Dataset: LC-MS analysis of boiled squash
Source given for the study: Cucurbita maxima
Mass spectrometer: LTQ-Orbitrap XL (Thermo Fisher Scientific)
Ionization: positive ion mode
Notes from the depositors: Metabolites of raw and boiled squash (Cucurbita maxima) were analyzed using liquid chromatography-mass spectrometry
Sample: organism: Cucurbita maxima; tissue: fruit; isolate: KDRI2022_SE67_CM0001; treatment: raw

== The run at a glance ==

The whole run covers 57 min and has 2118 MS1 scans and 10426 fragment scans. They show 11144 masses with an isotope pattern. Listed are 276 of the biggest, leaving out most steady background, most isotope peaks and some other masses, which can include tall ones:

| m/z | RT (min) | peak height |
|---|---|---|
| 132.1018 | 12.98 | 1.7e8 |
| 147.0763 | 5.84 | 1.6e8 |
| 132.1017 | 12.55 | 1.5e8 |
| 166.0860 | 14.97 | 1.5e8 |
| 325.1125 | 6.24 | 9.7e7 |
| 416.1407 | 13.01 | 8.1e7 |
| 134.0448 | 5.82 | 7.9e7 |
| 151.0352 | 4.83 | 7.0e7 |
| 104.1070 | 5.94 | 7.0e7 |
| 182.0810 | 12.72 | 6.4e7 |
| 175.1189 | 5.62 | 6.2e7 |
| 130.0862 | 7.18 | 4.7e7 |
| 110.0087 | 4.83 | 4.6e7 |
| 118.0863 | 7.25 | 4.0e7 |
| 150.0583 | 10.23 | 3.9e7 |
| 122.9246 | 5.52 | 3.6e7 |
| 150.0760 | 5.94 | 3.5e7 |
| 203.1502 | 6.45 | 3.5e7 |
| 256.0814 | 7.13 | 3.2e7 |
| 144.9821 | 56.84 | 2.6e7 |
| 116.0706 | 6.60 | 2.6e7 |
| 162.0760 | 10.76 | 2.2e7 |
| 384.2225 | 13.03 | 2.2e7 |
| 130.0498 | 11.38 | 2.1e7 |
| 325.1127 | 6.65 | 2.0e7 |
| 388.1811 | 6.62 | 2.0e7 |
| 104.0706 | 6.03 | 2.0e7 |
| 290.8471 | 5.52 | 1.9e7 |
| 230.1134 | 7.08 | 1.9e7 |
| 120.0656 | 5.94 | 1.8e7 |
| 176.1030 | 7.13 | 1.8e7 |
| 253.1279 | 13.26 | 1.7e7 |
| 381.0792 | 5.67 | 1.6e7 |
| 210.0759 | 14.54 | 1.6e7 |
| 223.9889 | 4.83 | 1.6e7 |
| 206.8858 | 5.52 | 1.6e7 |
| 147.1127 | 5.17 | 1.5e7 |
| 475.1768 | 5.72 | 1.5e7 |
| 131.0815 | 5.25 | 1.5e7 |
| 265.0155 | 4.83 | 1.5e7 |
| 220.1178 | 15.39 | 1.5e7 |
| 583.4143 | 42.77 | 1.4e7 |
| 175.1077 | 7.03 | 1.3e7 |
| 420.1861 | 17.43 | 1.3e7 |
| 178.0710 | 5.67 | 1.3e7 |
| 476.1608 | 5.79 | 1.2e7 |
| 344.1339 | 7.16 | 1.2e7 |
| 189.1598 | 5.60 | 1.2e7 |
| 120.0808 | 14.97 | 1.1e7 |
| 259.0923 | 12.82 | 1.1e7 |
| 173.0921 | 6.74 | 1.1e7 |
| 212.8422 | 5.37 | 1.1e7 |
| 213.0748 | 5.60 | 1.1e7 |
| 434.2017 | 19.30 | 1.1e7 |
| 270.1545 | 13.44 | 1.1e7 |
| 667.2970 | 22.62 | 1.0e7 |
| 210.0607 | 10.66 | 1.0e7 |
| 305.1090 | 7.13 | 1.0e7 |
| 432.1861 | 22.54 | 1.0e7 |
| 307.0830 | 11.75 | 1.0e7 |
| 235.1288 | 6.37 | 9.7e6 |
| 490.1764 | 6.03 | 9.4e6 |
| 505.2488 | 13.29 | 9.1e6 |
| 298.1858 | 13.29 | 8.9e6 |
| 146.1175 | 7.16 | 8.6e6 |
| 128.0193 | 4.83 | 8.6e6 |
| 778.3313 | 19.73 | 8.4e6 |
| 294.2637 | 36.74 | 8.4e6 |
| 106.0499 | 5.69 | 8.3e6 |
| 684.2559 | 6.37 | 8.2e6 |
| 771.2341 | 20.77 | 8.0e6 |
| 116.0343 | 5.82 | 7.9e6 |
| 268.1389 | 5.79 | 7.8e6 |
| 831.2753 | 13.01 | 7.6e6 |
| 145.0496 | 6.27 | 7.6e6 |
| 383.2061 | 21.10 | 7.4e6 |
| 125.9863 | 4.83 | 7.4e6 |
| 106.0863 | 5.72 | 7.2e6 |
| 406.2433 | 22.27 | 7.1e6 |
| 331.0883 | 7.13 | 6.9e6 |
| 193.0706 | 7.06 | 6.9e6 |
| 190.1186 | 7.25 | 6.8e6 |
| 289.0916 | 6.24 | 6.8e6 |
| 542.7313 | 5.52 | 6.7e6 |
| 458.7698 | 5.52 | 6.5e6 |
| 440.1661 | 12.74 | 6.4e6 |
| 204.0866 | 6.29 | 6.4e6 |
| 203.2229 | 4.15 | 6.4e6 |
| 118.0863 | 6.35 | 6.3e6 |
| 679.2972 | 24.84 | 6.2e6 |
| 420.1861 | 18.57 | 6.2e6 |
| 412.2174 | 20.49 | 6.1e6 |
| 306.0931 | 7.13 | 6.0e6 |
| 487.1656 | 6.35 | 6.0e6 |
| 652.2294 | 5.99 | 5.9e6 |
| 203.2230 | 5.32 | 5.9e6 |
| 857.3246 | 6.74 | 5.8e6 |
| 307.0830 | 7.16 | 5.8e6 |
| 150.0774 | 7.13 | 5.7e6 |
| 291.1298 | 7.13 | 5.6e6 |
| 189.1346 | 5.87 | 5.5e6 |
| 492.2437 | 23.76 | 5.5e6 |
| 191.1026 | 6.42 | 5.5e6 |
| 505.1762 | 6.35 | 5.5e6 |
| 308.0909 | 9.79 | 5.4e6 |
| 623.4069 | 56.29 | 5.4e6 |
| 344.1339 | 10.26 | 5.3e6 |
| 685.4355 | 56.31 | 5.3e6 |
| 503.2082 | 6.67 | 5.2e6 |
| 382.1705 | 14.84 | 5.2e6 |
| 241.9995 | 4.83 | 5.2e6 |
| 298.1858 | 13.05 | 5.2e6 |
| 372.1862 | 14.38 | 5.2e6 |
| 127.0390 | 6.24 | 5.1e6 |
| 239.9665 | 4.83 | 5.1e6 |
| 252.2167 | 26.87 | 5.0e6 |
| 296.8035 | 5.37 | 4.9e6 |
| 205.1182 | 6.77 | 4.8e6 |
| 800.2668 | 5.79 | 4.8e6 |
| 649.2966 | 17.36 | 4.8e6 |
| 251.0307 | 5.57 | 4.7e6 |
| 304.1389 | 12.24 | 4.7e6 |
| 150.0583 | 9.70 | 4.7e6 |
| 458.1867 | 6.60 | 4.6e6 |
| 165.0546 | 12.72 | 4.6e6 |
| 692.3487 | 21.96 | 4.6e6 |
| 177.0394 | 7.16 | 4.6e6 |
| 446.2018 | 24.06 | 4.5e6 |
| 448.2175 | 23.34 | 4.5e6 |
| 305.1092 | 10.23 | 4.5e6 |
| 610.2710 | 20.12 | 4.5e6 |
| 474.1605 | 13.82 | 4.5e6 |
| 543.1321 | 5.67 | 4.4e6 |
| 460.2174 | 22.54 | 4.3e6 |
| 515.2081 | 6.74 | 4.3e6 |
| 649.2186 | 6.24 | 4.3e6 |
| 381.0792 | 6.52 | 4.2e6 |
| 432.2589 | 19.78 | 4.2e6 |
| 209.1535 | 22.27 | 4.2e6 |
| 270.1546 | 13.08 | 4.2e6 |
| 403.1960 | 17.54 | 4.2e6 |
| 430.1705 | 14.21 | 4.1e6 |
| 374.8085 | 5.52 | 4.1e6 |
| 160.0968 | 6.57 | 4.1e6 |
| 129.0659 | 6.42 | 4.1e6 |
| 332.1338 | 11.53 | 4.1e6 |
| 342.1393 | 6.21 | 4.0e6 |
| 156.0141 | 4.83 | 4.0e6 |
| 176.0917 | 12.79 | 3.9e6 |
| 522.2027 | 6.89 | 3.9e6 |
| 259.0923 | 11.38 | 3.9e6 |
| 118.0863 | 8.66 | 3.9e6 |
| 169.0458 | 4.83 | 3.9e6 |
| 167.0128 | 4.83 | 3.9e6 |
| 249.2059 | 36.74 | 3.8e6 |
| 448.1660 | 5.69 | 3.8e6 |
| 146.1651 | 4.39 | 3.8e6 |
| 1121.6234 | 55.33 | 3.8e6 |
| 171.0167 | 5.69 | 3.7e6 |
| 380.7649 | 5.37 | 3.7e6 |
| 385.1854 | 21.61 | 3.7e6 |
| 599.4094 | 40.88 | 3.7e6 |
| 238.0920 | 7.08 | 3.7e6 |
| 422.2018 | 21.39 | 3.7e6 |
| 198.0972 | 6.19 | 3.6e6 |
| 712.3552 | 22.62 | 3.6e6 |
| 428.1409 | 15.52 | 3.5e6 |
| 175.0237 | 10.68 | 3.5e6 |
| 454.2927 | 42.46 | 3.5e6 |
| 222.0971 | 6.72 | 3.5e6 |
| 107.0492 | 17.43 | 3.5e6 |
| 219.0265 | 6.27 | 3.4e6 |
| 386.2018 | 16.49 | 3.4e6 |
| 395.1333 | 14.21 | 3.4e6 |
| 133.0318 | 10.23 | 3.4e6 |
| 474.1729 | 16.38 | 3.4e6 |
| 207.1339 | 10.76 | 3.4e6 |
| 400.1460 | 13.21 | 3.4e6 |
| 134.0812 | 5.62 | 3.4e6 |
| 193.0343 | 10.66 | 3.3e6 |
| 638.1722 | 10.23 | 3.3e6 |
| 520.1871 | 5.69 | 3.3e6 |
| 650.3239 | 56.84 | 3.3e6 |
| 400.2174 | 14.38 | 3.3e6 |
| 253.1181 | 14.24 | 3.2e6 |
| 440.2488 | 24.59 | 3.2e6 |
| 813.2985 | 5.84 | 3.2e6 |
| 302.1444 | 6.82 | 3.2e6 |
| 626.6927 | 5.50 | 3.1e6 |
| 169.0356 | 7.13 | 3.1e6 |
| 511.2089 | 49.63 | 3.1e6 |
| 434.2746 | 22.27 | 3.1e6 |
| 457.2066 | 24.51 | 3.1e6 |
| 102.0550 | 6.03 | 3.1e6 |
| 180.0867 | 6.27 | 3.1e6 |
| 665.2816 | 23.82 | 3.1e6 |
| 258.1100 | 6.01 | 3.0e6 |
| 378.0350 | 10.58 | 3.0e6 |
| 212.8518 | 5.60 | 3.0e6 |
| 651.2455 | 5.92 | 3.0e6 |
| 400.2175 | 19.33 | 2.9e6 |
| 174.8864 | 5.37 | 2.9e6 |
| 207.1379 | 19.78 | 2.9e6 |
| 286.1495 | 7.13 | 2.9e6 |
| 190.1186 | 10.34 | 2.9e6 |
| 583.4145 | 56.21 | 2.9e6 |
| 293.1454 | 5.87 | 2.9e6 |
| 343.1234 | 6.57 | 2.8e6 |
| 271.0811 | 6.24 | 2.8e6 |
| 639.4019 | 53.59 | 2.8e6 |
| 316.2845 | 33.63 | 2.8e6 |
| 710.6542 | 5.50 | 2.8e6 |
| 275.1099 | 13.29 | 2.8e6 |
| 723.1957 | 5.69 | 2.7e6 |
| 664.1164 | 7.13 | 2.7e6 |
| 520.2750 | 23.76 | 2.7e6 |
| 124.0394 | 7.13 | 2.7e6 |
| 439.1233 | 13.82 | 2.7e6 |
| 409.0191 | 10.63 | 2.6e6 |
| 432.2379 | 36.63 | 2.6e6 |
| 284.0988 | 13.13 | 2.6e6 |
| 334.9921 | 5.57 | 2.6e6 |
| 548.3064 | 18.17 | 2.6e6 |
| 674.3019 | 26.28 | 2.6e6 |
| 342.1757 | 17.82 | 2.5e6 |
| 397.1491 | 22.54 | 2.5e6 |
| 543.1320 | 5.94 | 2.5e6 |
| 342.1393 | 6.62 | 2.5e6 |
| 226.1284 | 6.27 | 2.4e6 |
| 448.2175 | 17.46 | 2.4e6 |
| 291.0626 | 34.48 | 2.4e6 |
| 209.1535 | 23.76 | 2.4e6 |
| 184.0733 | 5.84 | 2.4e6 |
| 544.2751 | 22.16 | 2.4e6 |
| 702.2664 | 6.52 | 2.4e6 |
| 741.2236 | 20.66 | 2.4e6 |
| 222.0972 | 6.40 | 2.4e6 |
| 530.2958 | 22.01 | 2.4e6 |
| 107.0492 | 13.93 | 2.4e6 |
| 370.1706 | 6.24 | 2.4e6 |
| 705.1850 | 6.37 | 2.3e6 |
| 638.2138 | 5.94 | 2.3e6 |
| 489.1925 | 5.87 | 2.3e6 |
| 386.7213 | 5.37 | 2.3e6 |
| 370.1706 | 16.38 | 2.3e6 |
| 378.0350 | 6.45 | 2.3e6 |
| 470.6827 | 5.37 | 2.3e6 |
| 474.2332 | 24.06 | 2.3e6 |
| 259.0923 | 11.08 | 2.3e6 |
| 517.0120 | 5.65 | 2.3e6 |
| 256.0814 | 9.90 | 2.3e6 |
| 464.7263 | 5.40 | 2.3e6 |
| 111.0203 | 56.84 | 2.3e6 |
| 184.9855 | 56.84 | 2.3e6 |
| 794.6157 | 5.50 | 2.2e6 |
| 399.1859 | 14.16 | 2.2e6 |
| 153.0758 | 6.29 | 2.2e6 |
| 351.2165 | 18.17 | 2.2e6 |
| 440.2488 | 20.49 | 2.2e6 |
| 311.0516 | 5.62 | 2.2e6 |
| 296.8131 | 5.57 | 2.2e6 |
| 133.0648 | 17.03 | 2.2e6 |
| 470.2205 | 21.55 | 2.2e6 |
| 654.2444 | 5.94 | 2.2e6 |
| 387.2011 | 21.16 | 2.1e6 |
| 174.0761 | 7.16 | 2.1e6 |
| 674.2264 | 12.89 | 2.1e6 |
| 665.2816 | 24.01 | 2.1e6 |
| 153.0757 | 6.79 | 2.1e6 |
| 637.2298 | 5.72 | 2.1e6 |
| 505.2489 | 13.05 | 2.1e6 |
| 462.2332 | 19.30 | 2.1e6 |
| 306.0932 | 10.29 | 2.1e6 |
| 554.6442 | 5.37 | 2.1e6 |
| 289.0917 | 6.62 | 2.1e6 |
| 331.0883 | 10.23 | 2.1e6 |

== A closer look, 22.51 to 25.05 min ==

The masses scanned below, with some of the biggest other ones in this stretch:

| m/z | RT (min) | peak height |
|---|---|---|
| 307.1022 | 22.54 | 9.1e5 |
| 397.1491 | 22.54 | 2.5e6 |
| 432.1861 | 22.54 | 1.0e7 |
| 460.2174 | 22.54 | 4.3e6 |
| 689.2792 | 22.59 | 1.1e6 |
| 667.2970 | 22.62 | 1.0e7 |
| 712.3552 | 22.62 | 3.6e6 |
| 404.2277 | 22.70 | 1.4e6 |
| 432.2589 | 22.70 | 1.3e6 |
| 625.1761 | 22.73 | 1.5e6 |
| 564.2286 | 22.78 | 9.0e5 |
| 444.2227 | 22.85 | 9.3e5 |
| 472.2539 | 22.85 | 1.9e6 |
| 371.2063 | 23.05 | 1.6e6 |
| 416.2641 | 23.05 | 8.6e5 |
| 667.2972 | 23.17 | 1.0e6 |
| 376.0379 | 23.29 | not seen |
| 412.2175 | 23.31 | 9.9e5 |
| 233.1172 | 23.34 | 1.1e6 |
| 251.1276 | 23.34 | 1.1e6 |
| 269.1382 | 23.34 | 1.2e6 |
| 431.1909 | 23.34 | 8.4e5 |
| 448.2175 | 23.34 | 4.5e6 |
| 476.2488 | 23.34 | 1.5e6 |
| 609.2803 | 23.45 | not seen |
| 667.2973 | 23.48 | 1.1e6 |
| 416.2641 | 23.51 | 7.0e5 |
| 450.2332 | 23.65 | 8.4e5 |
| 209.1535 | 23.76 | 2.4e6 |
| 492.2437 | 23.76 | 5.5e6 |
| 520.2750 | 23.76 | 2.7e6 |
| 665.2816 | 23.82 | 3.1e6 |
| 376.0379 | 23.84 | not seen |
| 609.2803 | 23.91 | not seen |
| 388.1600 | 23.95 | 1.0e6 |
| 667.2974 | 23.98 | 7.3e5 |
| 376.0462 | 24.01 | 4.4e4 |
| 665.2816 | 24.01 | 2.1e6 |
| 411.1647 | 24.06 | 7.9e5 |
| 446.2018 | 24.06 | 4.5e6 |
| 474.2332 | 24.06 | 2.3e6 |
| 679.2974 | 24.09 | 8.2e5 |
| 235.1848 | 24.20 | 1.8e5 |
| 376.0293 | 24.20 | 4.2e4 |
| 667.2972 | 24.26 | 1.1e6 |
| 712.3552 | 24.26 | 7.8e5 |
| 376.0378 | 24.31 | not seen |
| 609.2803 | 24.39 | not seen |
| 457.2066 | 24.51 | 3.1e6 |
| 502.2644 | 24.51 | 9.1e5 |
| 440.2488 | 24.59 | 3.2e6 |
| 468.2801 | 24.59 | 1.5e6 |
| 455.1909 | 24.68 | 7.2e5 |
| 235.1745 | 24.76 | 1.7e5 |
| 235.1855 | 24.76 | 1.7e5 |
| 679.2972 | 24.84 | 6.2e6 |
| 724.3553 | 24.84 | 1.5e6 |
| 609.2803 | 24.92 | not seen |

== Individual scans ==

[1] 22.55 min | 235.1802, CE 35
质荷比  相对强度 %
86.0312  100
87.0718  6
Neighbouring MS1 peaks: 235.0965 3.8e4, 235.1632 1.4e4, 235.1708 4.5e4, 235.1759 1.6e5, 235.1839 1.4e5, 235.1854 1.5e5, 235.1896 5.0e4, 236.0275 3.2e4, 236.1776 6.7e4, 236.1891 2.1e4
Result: Best ion formula, uncertain: C14H23N2O+. Some main peaks are unassigned, so the spectrum may be mixed.

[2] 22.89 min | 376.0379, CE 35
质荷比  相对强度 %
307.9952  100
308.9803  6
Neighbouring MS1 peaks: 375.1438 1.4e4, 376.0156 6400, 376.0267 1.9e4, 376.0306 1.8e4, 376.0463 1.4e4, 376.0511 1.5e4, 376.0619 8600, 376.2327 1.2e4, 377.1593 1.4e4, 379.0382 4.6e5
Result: Best ion formula, uncertain: C15H17Cl3N3O2+. A better scan would help confirm this. Some main peaks are unassigned, so the spectrum may be mixed.

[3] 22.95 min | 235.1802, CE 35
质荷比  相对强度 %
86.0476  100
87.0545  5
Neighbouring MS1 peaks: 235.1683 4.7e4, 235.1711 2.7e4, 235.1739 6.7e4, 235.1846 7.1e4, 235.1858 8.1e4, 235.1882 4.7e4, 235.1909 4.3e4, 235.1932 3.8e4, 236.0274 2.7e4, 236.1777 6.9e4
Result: Best ion formula, uncertain: C14H23N2O+. Confidence 0.67.
Peak assignments:
87.0545 = C3H7N2O+

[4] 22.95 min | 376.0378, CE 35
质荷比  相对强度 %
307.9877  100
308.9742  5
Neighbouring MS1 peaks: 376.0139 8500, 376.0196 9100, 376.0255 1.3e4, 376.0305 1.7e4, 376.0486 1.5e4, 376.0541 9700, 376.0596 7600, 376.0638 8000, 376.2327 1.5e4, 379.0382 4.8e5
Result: [M+H]+ of C15H16Cl3N3O2; best candidate, uncertain: Prochloraz, CCCN(CCOc1c(Cl)cc(Cl)cc1Cl)C(=O)n1ccnc1. A better scan would help confirm this. Confidence 0.68.
Ranked candidates for C15H16Cl3N3O2 [M+H]+:
68% Prochloraz, CCCN(CCOc1c(Cl)cc(Cl)cc1Cl)C(=O)n1ccnc1
32% none of these
Peak assignments:
308.9742 = C14H8Cl3N2+

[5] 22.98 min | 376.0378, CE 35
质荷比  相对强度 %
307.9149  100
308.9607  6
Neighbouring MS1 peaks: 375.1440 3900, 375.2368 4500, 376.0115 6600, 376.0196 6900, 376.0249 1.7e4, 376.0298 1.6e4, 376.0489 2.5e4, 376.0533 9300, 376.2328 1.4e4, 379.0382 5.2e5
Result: Best ion formula, uncertain: C15H17Cl3N3O2+. A better scan would help confirm this. Some main peaks are unassigned, so the spectrum may be mixed.

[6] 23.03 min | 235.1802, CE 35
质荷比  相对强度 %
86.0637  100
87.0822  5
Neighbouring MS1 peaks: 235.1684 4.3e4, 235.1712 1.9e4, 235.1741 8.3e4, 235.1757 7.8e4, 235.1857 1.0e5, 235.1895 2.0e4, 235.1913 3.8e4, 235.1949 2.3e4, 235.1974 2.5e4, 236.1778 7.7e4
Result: Best ion formula, uncertain: C14H23N2O+. Some main peaks are unassigned, so the spectrum may be mixed.

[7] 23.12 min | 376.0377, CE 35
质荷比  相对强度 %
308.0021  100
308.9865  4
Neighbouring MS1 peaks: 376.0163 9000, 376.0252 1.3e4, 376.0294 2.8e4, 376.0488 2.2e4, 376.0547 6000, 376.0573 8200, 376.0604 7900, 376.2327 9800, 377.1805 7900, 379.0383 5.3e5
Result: [M+H]+ of C15H16Cl3N3O2, probably Prochloraz, CCCN(CCOc1c(Cl)cc(Cl)cc1Cl)C(=O)n1ccnc1. Confidence 0.85.
Ranked candidates for C15H16Cl3N3O2 [M+H]+:
85% Prochloraz, CCCN(CCOc1c(Cl)cc(Cl)cc1Cl)C(=O)n1ccnc1
15% none of these
Peak assignments:
308.0021 = C12H13Cl3NO2+ (piece *C(=O)N(CCC)CCOc1c(Cl)cc(Cl)cc1Cl)

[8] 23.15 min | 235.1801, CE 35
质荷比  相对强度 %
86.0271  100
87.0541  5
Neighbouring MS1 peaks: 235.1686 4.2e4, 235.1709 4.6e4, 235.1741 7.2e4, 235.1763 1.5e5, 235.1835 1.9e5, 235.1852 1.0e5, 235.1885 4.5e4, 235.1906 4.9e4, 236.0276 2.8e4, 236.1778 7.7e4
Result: Best ion formula, uncertain: C14H23N2O+. Some main peaks are unassigned, so the spectrum may be mixed.

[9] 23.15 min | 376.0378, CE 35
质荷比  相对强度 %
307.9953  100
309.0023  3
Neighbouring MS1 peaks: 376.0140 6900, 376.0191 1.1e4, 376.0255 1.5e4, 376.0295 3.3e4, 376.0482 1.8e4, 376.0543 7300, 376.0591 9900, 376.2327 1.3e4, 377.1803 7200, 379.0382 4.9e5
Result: Best ion formula, uncertain: C15H17Cl3N3O2+. A better scan would help confirm this. Some main peaks are unassigned, so the spectrum may be mixed.

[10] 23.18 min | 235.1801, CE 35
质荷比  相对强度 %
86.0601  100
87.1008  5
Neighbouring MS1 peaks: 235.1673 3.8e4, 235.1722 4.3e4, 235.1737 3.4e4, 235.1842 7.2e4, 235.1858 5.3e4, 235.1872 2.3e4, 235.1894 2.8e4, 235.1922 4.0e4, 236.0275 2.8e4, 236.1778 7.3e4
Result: Best ion formula, uncertain: C14H23N2O+. Confidence 0.52.
Peak assignments:
86.0601 = C4H8NO+

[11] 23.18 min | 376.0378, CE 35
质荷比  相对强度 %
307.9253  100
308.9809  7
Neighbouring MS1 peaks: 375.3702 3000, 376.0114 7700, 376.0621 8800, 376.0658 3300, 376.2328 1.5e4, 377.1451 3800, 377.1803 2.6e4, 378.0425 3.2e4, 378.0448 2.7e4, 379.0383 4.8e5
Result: Best ion formula, uncertain: C15H17Cl3N3O2+. A better scan would help confirm this. Some main peaks are unassigned, so the spectrum may be mixed.

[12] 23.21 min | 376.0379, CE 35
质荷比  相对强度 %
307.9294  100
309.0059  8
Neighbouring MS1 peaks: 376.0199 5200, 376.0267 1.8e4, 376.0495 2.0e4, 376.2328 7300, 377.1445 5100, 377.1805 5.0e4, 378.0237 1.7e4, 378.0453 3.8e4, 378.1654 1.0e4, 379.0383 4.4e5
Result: Best ion formula, uncertain: C15H17Cl3N3O2+. A better scan would help confirm this. Some main peaks are unassigned, so the spectrum may be mixed.

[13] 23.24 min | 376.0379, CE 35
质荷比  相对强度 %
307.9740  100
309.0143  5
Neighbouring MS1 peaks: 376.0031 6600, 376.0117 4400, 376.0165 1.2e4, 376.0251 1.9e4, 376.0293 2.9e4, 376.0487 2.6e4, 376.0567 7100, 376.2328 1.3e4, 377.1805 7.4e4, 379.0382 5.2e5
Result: Likely inorganic or metal-containing ion. A better scan would help confirm this. Confidence 0.78.

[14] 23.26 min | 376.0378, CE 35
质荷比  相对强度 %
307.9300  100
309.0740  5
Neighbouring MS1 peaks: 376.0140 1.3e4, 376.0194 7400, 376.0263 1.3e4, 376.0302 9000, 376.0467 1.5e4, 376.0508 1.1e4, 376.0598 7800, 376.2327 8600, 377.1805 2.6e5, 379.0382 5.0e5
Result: Likely inorganic or metal-containing ion. Confidence 0.80.

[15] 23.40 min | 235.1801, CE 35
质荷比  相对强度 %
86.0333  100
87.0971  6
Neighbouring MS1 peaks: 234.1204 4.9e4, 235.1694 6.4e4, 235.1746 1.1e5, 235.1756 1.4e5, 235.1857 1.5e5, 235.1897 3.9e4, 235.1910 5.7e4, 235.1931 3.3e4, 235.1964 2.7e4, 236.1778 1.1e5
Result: Best ion formula, uncertain: C14H23N2O+. Some main peaks are unassigned, so the spectrum may be mixed.

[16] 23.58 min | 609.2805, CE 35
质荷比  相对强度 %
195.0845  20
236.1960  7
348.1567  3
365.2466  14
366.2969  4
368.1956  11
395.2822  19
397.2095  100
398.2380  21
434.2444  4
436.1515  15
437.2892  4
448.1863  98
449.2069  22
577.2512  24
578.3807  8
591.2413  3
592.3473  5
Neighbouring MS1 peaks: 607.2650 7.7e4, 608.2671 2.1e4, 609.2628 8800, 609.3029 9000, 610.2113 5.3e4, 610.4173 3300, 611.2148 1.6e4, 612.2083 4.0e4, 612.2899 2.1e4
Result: [M+H]+ of C33H40N2O9; best candidate, uncertain: Reserpine, COC(=O)C1C2CC3c4[nH]c5cc(OC)ccc5c4CCN3CC2CC(OC(=O)c2cc(OC)c(OC)c(OC)c2)C1OC. Confidence 0.56.
Ranked candidates for C33H40N2O9 [M+H]+:
56% Reserpine, COC(=O)C1C2CC3c4[nH]c5cc(OC)ccc5c4CCN3CC2CC(OC(=O)c2cc(OC)c(OC)c(OC)c2)C1OC
21% Methoserpidine, COC(=O)C1C2CC3c4[nH]c5ccc(OC)cc5c4CCN3CC2CC(OC(=O)c2cc(OC)c(OC)c(OC)c2)C1OC
23% none of these
Peak assignments:
195.0845 = C7H15O6+
577.2512 = C32H37N2O8+ loss of CH4O

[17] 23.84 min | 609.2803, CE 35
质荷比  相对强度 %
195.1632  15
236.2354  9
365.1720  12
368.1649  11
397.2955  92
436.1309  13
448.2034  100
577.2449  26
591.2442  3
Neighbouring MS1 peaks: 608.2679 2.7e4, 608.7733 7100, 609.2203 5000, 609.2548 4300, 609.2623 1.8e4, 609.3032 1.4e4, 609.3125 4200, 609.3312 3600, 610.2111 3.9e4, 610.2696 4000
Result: Reserpine, COC(=O)C1C2CC3c4[nH]c5cc(OC)ccc5c4CCN3CC2CC(OC(=O)c2cc(OC)c(OC)c(OC)c2)C1OC or a close isomer (C33H40N2O9, [M+H]+). Confidence 0.95.
Ranked candidates for C33H40N2O9 [M+H]+:
44% Reserpine, COC(=O)C1C2CC3c4[nH]c5cc(OC)ccc5c4CCN3CC2CC(OC(=O)c2cc(OC)c(OC)c(OC)c2)C1OC
25% Methoserpidine, COC(=O)C1C2CC3c4[nH]c5ccc(OC)cc5c4CCN3CC2CC(OC(=O)c2cc(OC)c(OC)c(OC)c2)C1OC
31% none of these
Peak assignments:
236.2354 = C16H30N+
368.1649 = C25H22NO2+

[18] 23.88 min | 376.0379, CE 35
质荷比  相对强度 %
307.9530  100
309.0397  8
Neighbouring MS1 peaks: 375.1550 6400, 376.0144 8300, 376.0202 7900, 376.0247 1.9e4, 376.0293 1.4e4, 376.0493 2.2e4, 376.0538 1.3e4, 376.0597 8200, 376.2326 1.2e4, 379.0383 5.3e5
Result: Best ion formula, uncertain: C15H17Cl3N3O2+. A better scan would help confirm this. Some main peaks are unassigned, so the spectrum may be mixed.

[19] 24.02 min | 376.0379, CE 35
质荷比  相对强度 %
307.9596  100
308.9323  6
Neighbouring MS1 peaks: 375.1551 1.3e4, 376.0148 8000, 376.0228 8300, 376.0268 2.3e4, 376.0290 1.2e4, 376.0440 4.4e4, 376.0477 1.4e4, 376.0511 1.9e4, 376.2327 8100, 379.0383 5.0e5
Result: Best ion formula, uncertain: C15H17Cl3N3O2+. A better scan would help confirm this. Some main peaks are unassigned, so the spectrum may be mixed.

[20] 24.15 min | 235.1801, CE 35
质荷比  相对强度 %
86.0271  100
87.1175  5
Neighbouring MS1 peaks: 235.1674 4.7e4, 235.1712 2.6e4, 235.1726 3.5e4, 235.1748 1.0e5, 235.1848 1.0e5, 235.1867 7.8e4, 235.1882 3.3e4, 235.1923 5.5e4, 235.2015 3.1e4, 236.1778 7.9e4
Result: Best ion formula, uncertain: C14H23N2O+. Some main peaks are unassigned, so the spectrum may be mixed.

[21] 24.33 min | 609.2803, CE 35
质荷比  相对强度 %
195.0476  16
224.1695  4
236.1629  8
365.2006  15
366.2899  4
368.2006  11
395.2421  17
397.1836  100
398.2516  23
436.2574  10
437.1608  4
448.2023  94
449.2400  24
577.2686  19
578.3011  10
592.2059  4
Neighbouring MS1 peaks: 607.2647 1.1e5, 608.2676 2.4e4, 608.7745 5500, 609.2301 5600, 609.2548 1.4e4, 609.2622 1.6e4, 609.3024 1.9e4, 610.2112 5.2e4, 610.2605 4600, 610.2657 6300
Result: [M+H]+ of C33H40N2O9; best candidate, uncertain: Reserpine, COC(=O)C1C2CC3c4[nH]c5cc(OC)ccc5c4CCN3CC2CC(OC(=O)c2cc(OC)c(OC)c(OC)c2)C1OC. A better scan would help confirm this. Confidence 0.51.
Ranked candidates for C33H40N2O9 [M+H]+:
51% Reserpine, COC(=O)C1C2CC3c4[nH]c5cc(OC)ccc5c4CCN3CC2CC(OC(=O)c2cc(OC)c(OC)c(OC)c2)C1OC
12% Methoserpidine, COC(=O)C1C2CC3c4[nH]c5ccc(OC)cc5c4CCN3CC2CC(OC(=O)c2cc(OC)c(OC)c(OC)c2)C1OC
3% COC(=O)C1C2CC3C4N=c5cc(OC)ccc5=C4CCN3CC2CC(OC(=O)c2cc(OC)c(OC)c(OC)c2)C1OC
3% COC(=O)C1C2CC3c4[nH]c5cc(CO)ccc5c4CCN3CC2CC(OC(=O)c2cc(OC)c(OC)c(OC)c2)C1OC
31% none of these
Peak assignments:
236.1629 = C14H22NO2+
365.2006 = C26H25N2+
368.2006 = C26H26NO+
437.1608 = C25H25O7+

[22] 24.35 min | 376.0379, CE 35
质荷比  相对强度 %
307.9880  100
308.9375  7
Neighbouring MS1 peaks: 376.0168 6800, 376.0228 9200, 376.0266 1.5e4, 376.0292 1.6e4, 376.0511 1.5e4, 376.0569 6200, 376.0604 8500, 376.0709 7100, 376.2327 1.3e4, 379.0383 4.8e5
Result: [M+H]+ of C15H16Cl3N3O2, probably Prochloraz, CCCN(CCOc1c(Cl)cc(Cl)cc1Cl)C(=O)n1ccnc1. A better scan would help confirm this. Confidence 0.81.
Ranked candidates for C15H16Cl3N3O2 [M+H]+:
81% Prochloraz, CCCN(CCOc1c(Cl)cc(Cl)cc1Cl)C(=O)n1ccnc1
19% none of these

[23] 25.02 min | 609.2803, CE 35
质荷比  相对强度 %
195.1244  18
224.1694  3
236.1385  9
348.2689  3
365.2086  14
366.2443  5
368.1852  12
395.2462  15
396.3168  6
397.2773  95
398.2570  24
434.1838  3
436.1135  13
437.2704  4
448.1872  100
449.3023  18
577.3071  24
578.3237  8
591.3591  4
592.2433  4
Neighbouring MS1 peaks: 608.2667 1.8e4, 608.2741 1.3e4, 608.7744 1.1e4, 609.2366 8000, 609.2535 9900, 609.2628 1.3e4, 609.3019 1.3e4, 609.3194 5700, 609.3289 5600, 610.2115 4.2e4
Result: [M+H]+ of C33H40N2O9; best candidate, uncertain: Reserpine, COC(=O)C1C2CC3c4[nH]c5cc(OC)ccc5c4CCN3CC2CC(OC(=O)c2cc(OC)c(OC)c(OC)c2)C1OC. A better scan would help confirm this. Confidence 0.54.
Ranked candidates for C33H40N2O9 [M+H]+:
54% Reserpine, COC(=O)C1C2CC3c4[nH]c5cc(OC)ccc5c4CCN3CC2CC(OC(=O)c2cc(OC)c(OC)c(OC)c2)C1OC
7% Methoserpidine, COC(=O)C1C2CC3c4[nH]c5ccc(OC)cc5c4CCN3CC2CC(OC(=O)c2cc(OC)c(OC)c(OC)c2)C1OC
39% none of these
Peak assignments:
195.1244 = C8H19O5+
366.2443 = C24H32NO2+
368.1852 = C22H26NO4+
449.3023 = C30H41O3+

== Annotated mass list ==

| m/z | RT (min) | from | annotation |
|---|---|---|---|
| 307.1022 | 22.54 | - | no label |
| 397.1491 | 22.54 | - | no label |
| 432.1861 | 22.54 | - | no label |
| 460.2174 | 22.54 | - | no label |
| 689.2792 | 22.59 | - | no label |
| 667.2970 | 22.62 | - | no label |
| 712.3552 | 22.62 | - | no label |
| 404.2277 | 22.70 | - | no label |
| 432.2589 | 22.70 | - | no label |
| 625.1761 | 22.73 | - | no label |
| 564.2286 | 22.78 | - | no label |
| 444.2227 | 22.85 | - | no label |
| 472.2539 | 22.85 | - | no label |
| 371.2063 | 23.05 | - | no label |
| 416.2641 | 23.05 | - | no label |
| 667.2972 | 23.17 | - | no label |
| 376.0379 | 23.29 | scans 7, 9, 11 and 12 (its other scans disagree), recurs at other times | likely Prochloraz, C15H16Cl3N3O2 [M+H]+ (not in the survey scan, so doubtful) (perhaps background, or a peak's tail) |
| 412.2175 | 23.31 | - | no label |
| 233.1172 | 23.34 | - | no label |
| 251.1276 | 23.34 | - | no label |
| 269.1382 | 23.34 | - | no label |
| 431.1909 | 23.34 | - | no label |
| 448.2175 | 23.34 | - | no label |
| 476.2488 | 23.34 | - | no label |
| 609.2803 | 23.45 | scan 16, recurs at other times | tentatively Reserpine, C33H40N2O9 [M+H]+, often an added standard (not in the survey scan, so doubtful) (perhaps background, or a peak's tail) |
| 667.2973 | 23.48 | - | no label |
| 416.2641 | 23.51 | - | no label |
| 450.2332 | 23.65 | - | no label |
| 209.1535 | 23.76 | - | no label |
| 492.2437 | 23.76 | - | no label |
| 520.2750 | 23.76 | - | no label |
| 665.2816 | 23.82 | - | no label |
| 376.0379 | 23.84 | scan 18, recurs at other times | tentatively C15H17Cl3N3O2+ (the spectrum may be mixed) (not in the survey scan, so doubtful) (perhaps background, or a peak's tail) |
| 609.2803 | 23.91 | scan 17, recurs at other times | Reserpine or an isomer, C33H40N2O9 [M+H]+, often an added standard (not in the survey scan, so doubtful) (perhaps background, or a peak's tail) |
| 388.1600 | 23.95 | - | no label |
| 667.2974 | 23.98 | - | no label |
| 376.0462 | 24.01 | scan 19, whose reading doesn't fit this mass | no label |
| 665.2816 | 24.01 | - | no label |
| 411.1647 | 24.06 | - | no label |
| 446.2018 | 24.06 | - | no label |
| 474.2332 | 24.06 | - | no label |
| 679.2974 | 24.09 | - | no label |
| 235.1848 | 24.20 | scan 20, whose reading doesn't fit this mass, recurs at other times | no label (perhaps background, or a peak's tail) |
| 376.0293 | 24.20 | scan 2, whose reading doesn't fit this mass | no label |
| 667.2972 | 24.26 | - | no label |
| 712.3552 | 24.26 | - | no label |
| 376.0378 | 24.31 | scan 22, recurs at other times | likely Prochloraz, C15H16Cl3N3O2 [M+H]+ (not in the survey scan, so doubtful) (perhaps background, or a peak's tail) |
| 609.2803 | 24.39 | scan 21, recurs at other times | tentatively Reserpine, C33H40N2O9 [M+H]+, often an added standard (not in the survey scan, so doubtful) (perhaps background, or a peak's tail) |
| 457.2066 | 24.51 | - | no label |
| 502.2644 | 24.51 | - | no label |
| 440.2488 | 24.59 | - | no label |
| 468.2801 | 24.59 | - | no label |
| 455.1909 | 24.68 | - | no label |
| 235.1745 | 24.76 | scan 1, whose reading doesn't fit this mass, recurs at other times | no label (perhaps background, or a peak's tail) |
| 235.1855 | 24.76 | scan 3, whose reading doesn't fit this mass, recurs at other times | no label (perhaps background, or a peak's tail) |
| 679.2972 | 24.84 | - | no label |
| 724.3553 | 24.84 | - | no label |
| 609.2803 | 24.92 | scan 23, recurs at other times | tentatively Reserpine, C33H40N2O9 [M+H]+, often an added standard (not in the survey scan, so doubtful) (perhaps background, or a peak's tail) |